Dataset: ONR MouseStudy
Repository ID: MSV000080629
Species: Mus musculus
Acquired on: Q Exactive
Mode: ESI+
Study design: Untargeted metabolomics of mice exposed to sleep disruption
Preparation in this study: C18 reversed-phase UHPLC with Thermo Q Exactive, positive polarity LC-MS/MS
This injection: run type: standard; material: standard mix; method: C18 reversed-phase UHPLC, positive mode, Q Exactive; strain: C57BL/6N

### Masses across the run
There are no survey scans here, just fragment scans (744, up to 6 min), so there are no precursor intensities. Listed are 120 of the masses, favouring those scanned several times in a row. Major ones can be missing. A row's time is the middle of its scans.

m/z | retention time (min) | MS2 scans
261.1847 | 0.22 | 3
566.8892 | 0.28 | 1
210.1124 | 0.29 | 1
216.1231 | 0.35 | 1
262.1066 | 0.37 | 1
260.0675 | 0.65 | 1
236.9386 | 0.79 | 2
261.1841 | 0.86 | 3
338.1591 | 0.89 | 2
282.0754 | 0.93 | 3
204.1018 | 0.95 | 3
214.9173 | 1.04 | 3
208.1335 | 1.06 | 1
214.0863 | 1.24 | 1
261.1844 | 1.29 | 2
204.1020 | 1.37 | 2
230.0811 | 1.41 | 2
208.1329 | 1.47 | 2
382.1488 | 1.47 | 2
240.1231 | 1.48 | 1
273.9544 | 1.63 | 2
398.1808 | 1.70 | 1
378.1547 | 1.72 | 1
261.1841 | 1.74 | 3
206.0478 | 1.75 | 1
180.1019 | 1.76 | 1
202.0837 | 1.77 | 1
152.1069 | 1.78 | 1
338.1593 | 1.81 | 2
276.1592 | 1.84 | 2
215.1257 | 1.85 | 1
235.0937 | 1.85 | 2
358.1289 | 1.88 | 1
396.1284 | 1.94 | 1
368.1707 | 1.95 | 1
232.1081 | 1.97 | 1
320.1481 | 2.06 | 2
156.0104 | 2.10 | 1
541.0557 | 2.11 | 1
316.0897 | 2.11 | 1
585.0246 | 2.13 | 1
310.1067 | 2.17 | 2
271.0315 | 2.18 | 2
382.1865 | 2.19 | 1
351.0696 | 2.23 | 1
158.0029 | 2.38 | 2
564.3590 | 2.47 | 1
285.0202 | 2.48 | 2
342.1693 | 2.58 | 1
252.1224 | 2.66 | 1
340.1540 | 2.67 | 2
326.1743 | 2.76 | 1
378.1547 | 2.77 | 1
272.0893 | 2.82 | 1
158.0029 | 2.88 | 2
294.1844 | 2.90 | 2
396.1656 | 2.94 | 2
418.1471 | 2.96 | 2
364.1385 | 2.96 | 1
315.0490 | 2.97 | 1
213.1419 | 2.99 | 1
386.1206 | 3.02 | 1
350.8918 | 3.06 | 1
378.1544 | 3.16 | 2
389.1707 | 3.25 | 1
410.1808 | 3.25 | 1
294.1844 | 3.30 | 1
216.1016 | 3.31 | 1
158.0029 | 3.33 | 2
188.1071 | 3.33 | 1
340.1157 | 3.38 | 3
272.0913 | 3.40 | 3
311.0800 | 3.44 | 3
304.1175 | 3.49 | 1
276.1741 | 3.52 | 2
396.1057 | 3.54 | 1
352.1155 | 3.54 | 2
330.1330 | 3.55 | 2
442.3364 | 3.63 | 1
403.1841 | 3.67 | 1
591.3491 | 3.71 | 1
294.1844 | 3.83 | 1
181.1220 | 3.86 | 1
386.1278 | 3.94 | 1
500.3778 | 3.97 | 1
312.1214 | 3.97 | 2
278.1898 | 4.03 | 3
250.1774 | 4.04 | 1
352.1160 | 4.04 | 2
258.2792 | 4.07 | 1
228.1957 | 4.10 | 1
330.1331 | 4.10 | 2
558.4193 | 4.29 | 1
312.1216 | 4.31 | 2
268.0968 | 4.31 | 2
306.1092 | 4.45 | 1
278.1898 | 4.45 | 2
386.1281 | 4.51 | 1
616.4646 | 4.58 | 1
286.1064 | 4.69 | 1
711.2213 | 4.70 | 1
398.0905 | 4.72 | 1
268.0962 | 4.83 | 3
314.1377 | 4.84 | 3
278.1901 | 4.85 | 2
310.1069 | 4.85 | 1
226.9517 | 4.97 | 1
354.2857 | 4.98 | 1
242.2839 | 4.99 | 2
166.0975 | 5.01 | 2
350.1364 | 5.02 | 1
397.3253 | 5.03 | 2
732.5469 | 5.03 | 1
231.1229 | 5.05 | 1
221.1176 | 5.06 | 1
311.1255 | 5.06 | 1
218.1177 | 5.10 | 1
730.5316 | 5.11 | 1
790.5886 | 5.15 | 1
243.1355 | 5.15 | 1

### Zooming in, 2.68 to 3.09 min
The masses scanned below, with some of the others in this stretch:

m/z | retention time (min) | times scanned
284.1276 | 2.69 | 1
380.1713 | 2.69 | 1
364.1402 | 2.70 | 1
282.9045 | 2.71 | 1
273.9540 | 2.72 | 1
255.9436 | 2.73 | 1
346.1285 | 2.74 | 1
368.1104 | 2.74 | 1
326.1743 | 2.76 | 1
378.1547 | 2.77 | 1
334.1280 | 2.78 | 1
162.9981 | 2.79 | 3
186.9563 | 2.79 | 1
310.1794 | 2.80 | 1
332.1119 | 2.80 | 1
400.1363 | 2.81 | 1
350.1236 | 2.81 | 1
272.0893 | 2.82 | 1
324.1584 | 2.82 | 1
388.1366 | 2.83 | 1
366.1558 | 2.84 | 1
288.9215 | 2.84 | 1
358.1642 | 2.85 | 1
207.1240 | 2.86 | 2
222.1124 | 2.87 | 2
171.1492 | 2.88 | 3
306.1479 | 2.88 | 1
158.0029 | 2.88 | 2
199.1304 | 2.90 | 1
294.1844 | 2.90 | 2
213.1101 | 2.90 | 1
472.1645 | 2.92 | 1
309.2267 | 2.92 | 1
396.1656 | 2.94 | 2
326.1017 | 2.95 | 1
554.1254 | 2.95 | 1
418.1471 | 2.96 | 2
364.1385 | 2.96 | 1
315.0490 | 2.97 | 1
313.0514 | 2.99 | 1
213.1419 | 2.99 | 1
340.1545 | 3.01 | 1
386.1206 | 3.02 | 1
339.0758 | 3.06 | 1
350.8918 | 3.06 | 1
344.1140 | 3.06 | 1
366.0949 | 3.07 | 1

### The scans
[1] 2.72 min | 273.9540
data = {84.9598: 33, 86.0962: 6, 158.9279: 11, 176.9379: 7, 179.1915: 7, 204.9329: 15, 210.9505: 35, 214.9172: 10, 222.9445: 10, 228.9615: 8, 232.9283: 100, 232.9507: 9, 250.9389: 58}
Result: Reads as inorganic or metal-containing ion. Confidence 0.80.

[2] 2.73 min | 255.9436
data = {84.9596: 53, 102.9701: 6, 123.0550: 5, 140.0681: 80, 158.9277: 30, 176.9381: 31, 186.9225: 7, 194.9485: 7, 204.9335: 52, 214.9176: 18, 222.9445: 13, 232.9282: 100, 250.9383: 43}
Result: Reads as inorganic or metal-containing ion. Confidence 0.80.

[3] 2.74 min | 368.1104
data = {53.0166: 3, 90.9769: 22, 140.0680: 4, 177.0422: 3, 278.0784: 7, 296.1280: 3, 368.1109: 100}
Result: Likely formula C18H19NO6 ([M+Na]+, ion C18H19NNaO6+).

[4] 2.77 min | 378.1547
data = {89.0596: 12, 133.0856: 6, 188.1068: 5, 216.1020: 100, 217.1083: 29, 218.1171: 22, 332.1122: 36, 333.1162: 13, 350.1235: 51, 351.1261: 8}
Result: Ion formula probably C19H24NO7+. This scan alone may not settle the call. Confidence 0.74.
Fragment ions:
- m/z 350.1235 C17H20NO7+ loss of C2H4
- m/z 332.1122 C17H18NO6+ loss of C2H6O
- m/z 218.1171 C13H16NO2+
- m/z 216.1020 C13H14NO2+
- m/z 188.1068 C12H14NO+
- m/z 133.0856 C6H13O3+
- m/z 89.0596 C4H9O2+

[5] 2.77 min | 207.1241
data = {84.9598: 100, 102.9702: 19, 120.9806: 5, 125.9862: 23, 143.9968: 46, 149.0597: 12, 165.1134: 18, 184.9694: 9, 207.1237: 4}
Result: Ion formula C10H15N4O+; adduct and structure open. This scan alone may not settle the call. Much of the strong signal is not assigned to this ion.

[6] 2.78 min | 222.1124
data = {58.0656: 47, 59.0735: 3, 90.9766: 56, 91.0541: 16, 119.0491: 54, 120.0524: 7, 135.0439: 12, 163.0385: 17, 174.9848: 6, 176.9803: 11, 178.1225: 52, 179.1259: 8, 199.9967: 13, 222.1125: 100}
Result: Ion formula C12H16NO3+; adduct and structure open. Confidence 1.00.
Structure candidates for C12H16NO3 [M]+, most likely first:
- C[N+](C)(C)CC(=O)c1ccc(C(=O)O)cc1 (in silico): 0.09
- C[N+](C)(C)C(C(=O)O)C(=O)c1ccccc1 (in silico): 0.07
- other: 0.84
Fragment ions:
- m/z 222.1125 C12H16NO3+ (precursor)
- m/z 178.1225 C11H16NO+ loss of CO2
- m/z 163.0385 C9H7O3+ loss of C3H9N
- m/z 135.0439 C8H7O2+ loss of C4H9NO
- m/z 119.0491 C8H7O+
- m/z 91.0541 C7H7+
- m/z 58.0656 C3H8N+

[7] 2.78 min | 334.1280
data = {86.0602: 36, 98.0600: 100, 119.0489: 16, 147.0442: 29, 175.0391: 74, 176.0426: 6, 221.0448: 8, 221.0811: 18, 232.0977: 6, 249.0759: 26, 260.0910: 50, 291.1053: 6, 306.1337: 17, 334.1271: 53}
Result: Likely formula C17H19NO6 ([M+H]+, ion C17H20NO6+). Confidence 0.87.
Fragment ions:
- m/z 334.1271 C17H20NO6+ (precursor)
- m/z 306.1337 C16H20NO5+ loss of CO
- m/z 260.0910 C14H14NO4+ loss of C3H6O2
- m/z 249.0759 C13H13O5+ loss of C4H7NO
- m/z 232.0977 C13H14NO3+
- m/z 221.0811 C12H13O4+
- m/z 221.0448 C11H9O5+
- m/z 175.0391 C10H7O3+
- m/z 147.0442 C9H7O2+
- m/z 119.0489 C8H7O+
- m/z 98.0600 C5H8NO+
- m/z 86.0602 C4H8NO+

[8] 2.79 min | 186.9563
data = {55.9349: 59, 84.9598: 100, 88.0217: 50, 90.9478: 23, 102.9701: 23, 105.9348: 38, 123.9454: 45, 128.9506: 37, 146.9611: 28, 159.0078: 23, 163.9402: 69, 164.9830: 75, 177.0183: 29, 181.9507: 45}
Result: Reads as inorganic or metal-containing ion. Confidence 0.80.

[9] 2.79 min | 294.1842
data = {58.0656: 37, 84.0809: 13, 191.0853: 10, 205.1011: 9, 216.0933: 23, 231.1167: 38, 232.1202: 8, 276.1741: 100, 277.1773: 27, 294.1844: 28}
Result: [M+H]+ of C20H23NO, probably E-10-Hydroxyamitriptyline, CN(C)CCC=C1c2ccccc2CC(O)c2ccccc21. Confidence 0.73.
Structure candidates for C20H23NO [M+H]+, most likely first:
- E-10-Hydroxyamitriptyline, CN(C)CCC=C1c2ccccc2CC(O)c2ccccc21: 0.73
- CN(C)CCCC1(O)c2ccccc2C=Cc2ccccc21: 0.05
- other: 0.22
Fragment ions:
- m/z 294.1844 C20H24NO+ (precursor)
- m/z 276.1741 C20H22N+ loss of H2O
- m/z 231.1167 C18H15+
- m/z 216.0933 C17H12+•
- m/z 205.1011 C16H13+ loss of C4H11NO
- m/z 191.0853 C15H11+
- m/z 84.0809 C5H10N+
- m/z 58.0656 C3H8N+ dimethyliminium

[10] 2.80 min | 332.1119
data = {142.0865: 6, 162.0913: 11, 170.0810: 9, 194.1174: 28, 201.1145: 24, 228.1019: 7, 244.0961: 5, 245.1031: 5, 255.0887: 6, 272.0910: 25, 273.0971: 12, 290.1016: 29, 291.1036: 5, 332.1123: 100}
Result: Ion formula probably C17H18NO6+. Confidence 0.78.
Fragment ions:
- m/z 332.1123 C17H18NO6+ (precursor)
- m/z 290.1016 C15H16NO5+ loss of C2H2O
- m/z 272.0910 C15H14NO4+ loss of C2H4O2
- m/z 255.0887 C15H13NO3+•
- m/z 244.0961 C14H14NO3+ loss of C3H4O3
- m/z 228.1019 C14H14NO2+
- m/z 201.1145 C13H15NO+•
- m/z 170.0810 C8H12NO3+
- m/z 162.0913 C10H12NO+
- m/z 142.0865 C7H12NO2+

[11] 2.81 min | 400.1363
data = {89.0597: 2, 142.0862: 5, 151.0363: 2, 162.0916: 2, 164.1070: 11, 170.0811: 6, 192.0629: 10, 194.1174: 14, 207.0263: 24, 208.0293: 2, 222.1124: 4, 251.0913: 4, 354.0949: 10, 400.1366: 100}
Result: Ion formula probably C19H23NNaO7+. Another ion of the same compound would help confirm this. Confidence 0.64.
Fragment ions:
- m/z 400.1366 C19H23NNaO7+ (precursor)
- m/z 354.0949 C17H17NNaO6+ loss of C2H6O
- m/z 251.0913 C13H15O5+
- m/z 222.1124 C12H16NO3+
- m/z 207.0263 C8H8NaO5+
- m/z 194.1174 C11H16NO2+
- m/z 192.0629 C8H11NNaO3+
- m/z 170.0811 C8H12NO3+
- m/z 164.1070 C10H14NO+
- m/z 162.0916 C10H12NO+
- m/z 151.0363 C6H8NaO3+
- m/z 142.0862 C7H12NO2+
- m/z 89.0597 C4H9O2+

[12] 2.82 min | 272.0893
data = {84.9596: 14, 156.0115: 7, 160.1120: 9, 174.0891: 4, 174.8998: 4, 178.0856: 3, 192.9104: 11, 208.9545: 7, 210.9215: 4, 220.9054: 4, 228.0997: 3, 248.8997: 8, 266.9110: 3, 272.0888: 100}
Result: Mass differences fit CO2 to 228.0997.

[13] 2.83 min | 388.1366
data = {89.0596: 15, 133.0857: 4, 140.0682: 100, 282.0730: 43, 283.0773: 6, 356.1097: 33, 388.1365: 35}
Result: Likely formula C18H23NO7 ([M+Na]+, ion C18H23NNaO7+). Another ion of the same compound would help confirm this. Confidence 0.87.
Fragment ions:
- m/z 388.1365 C18H23NNaO7+ (precursor)
- m/z 356.1097 C17H19NNaO6+ loss of CH4O
- m/z 282.0730 C14H13NNaO4+
- m/z 140.0682 C5H11NNaO2+
- m/z 133.0857 C6H13O3+
- m/z 89.0596 C4H9O2+

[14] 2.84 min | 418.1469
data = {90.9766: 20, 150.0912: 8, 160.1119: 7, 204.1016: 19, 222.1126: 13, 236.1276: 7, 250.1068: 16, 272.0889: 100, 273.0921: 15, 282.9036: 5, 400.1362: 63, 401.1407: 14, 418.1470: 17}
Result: Ion formula probably C21H24NO8+. This scan alone may not settle the call. Confidence 0.66.
Fragment ions:
- m/z 418.1470 C21H24NO8+ (precursor)
- m/z 272.0889 C12H16O7+•
- m/z 250.1068 C13H16NO4+
- m/z 236.1276 C13H18NO3+
- m/z 222.1126 C12H16NO3+
- m/z 204.1016 C12H14NO2+
- m/z 160.1119 C11H14N+
- m/z 150.0912 C9H12NO+

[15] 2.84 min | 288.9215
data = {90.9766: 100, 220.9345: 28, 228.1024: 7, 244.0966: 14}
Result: Reads as inorganic or metal-containing ion. Confidence 0.80.

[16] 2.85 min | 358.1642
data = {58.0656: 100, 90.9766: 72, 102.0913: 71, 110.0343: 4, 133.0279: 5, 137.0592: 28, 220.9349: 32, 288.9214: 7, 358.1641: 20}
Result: Ion formula probably C20H24NO5+. Another ion of the same compound would help confirm this. Confidence 0.75.
Fragment ions:
- m/z 358.1641 C20H24NO5+ (precursor)
- m/z 137.0592 C8H9O2+
- m/z 133.0279 C8H5O2+
- m/z 102.0913 C5H12NO+
- m/z 58.0656 C3H8N+

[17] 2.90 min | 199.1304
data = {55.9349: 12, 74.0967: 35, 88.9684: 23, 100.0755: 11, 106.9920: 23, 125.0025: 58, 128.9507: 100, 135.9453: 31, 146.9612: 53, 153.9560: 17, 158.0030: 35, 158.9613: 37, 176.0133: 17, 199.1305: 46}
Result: No confident match or formula.

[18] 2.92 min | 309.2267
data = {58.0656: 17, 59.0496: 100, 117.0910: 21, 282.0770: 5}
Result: Tentatively PPG (5), CC(O)COC(C)COC(C)COC(C)COC(C)CO (C15H32O6, [M+H]+). This scan alone may not settle the call. Confidence 0.70.
Structure candidates for C15H32O6 [M+H]+, most likely first:
- PPG (5), CC(O)COC(C)COC(C)COC(C)COC(C)CO: 0.70
- other: 0.30
Fragment ions:
- m/z 117.0910 C6H13O2+
- m/z 59.0496 C3H7O+

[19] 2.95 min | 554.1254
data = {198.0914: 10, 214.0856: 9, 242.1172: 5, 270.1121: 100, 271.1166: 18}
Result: Candidate ion formulas, none certain: C25H25NNaO12+, score 0.41.

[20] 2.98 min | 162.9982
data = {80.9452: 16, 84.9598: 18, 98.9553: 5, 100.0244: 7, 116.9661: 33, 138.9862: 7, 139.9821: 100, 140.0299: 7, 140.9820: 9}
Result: Reads as inorganic or metal-containing ion. Confidence 0.80.

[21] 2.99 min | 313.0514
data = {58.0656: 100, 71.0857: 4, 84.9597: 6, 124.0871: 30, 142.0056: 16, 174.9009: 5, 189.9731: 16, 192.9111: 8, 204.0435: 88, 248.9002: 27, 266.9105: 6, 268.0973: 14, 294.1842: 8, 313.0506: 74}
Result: Likely formula C12H13ClN4O2S ([M+H]+, ion C12H14ClN4O2S+). Confidence 0.91. Class: Benzene and substituted derivatives. This scan alone may not settle the call.
Structure candidates for C12H13ClN4O2S [M+H]+, most likely first:
- Cc1cc(C)nc(NS(=O)(=O)c2ccc(N)c(Cl)c2)n1: 0.48
- Cc1cc(C)nc(NS(=O)(=O)c2ccc(N)cc2Cl)n1: 0.15
- Cc1cc(C)nc(NS(=O)(=O)c2ccc(NCl)cc2)n1: 0.04
- other: 0.33
Fragment ions:
- m/z 313.0506 C12H14ClN4O2S+ (precursor)
- m/z 189.9731 C6H5ClNO2S+
- m/z 142.0056 C6H5ClNO+
- m/z 124.0871 C6H10N3+
- m/z 71.0857 C5H11+
- m/z 58.0656 C3H8N+

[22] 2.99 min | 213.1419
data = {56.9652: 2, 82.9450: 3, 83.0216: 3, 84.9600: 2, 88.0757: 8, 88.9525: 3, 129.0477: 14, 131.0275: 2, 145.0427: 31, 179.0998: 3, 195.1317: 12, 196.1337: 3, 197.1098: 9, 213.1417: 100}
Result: Mass differences fit H2O to 195.1317.

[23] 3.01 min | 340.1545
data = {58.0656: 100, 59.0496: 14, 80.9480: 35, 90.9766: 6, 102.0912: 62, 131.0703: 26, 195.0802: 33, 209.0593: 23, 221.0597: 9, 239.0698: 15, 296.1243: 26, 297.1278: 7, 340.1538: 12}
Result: Unknown.

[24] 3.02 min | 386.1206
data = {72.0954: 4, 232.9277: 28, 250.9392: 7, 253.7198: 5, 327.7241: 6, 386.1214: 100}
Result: Ion formula probably C18H21NNaO7+. Another ion of the same compound would help confirm this.

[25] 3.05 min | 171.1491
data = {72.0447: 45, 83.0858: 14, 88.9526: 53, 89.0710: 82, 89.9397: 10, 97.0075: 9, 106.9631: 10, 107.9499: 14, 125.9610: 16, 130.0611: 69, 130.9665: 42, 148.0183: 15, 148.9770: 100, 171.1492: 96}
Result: Likely formula C9H18N2O ([M+H]+, ion C9H19N2O+). Much of the strong signal is not assigned to this ion.

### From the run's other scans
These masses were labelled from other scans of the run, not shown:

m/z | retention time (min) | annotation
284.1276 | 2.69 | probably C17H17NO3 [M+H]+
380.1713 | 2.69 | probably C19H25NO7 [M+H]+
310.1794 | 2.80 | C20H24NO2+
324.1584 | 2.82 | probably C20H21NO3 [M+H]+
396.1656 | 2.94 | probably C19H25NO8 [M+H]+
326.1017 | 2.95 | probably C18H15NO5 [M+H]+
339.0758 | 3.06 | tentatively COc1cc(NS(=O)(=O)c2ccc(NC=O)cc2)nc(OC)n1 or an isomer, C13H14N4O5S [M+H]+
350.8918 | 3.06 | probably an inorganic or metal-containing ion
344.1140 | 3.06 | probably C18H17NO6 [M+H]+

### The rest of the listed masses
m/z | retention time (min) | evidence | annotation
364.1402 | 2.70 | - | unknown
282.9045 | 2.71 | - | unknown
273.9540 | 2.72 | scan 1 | probably an inorganic or metal-containing ion
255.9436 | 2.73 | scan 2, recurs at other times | probably an inorganic or metal-containing ion (perhaps background, or a peak's tail)
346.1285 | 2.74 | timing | probably [M+H]+ of the molecule that gives 368.1104 (C18H19NO6)
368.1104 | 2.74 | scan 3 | probably C18H19NO6 [M+Na]+
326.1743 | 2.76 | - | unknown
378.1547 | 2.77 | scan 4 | tentatively C19H24NO7+
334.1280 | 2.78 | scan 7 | probably C17H19NO6 [M+H]+
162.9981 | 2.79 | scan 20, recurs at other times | probably an inorganic or metal-containing ion (perhaps background, or a peak's tail)
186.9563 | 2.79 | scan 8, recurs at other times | probably an inorganic or metal-containing ion (perhaps background, or a peak's tail)
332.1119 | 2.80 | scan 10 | tentatively C17H18NO6+
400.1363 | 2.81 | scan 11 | tentatively C19H23NNaO7+
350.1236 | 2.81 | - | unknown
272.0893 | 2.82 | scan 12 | unknown
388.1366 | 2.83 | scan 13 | probably C18H23NO7 [M+Na]+
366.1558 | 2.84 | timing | probably [M+H]+ of the molecule that gives 388.1366 (C18H23NO7)
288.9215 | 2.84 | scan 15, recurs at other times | probably an inorganic or metal-containing ion (perhaps background, or a peak's tail)
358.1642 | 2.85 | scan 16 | tentatively C20H24NO5+
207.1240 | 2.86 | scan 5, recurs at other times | probably C10H15N4O+ (the spectrum may be mixed) (perhaps background, or a peak's tail)
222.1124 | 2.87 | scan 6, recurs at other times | C12H16NO3+ (perhaps background, or a peak's tail)
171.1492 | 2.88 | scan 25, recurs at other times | probably C9H18N2O [M+H]+ (the spectrum may be mixed) (perhaps background, or a peak's tail)
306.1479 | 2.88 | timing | probably [M+H-H2O]+ of the molecule that gives 324.1584 (C20H21NO3)
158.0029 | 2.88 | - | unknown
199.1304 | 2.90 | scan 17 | unknown
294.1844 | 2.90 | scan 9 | likely E-10-Hydroxyamitriptyline, C20H23NO [M+H]+
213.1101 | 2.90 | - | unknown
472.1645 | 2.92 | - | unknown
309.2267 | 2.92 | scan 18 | tentatively PPG (5), C15H32O6 [M+H]+, usually a lab contaminant
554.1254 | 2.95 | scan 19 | unknown
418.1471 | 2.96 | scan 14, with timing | tentatively C21H24NO8+, though it may just be [M+Na]+ of the molecule that gives 396.1656 (C19H25NO8)
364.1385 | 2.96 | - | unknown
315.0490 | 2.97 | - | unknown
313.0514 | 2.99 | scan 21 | probably C12H13ClN4O2S [M+H]+
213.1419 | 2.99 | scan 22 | unknown
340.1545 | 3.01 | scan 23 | unknown
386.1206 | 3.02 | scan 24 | tentatively C18H21NNaO7+
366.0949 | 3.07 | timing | probably [M+Na]+ of the molecule that gives 344.1140 (C18H17NO6)

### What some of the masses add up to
- At 2.74 min, 2 masses probably come from one molecule, C18H19NO6: 368.1104 [M+Na]+ and 346.1285 [M+H]+.
- At 2.82 min, 2 masses probably come from one molecule, C20H21NO3: 324.1584 [M+H]+ and 306.1479 [M+H-H2O]+.
- At 2.83 min, 2 masses probably come from one molecule, C18H23NO7: 388.1366 [M+Na]+ and 366.1558 [M+H]+.
- At 3.06 min, 2 masses probably come from one molecule, C18H17NO6: 344.1140 [M+H]+ and 366.0949 [M+Na]+.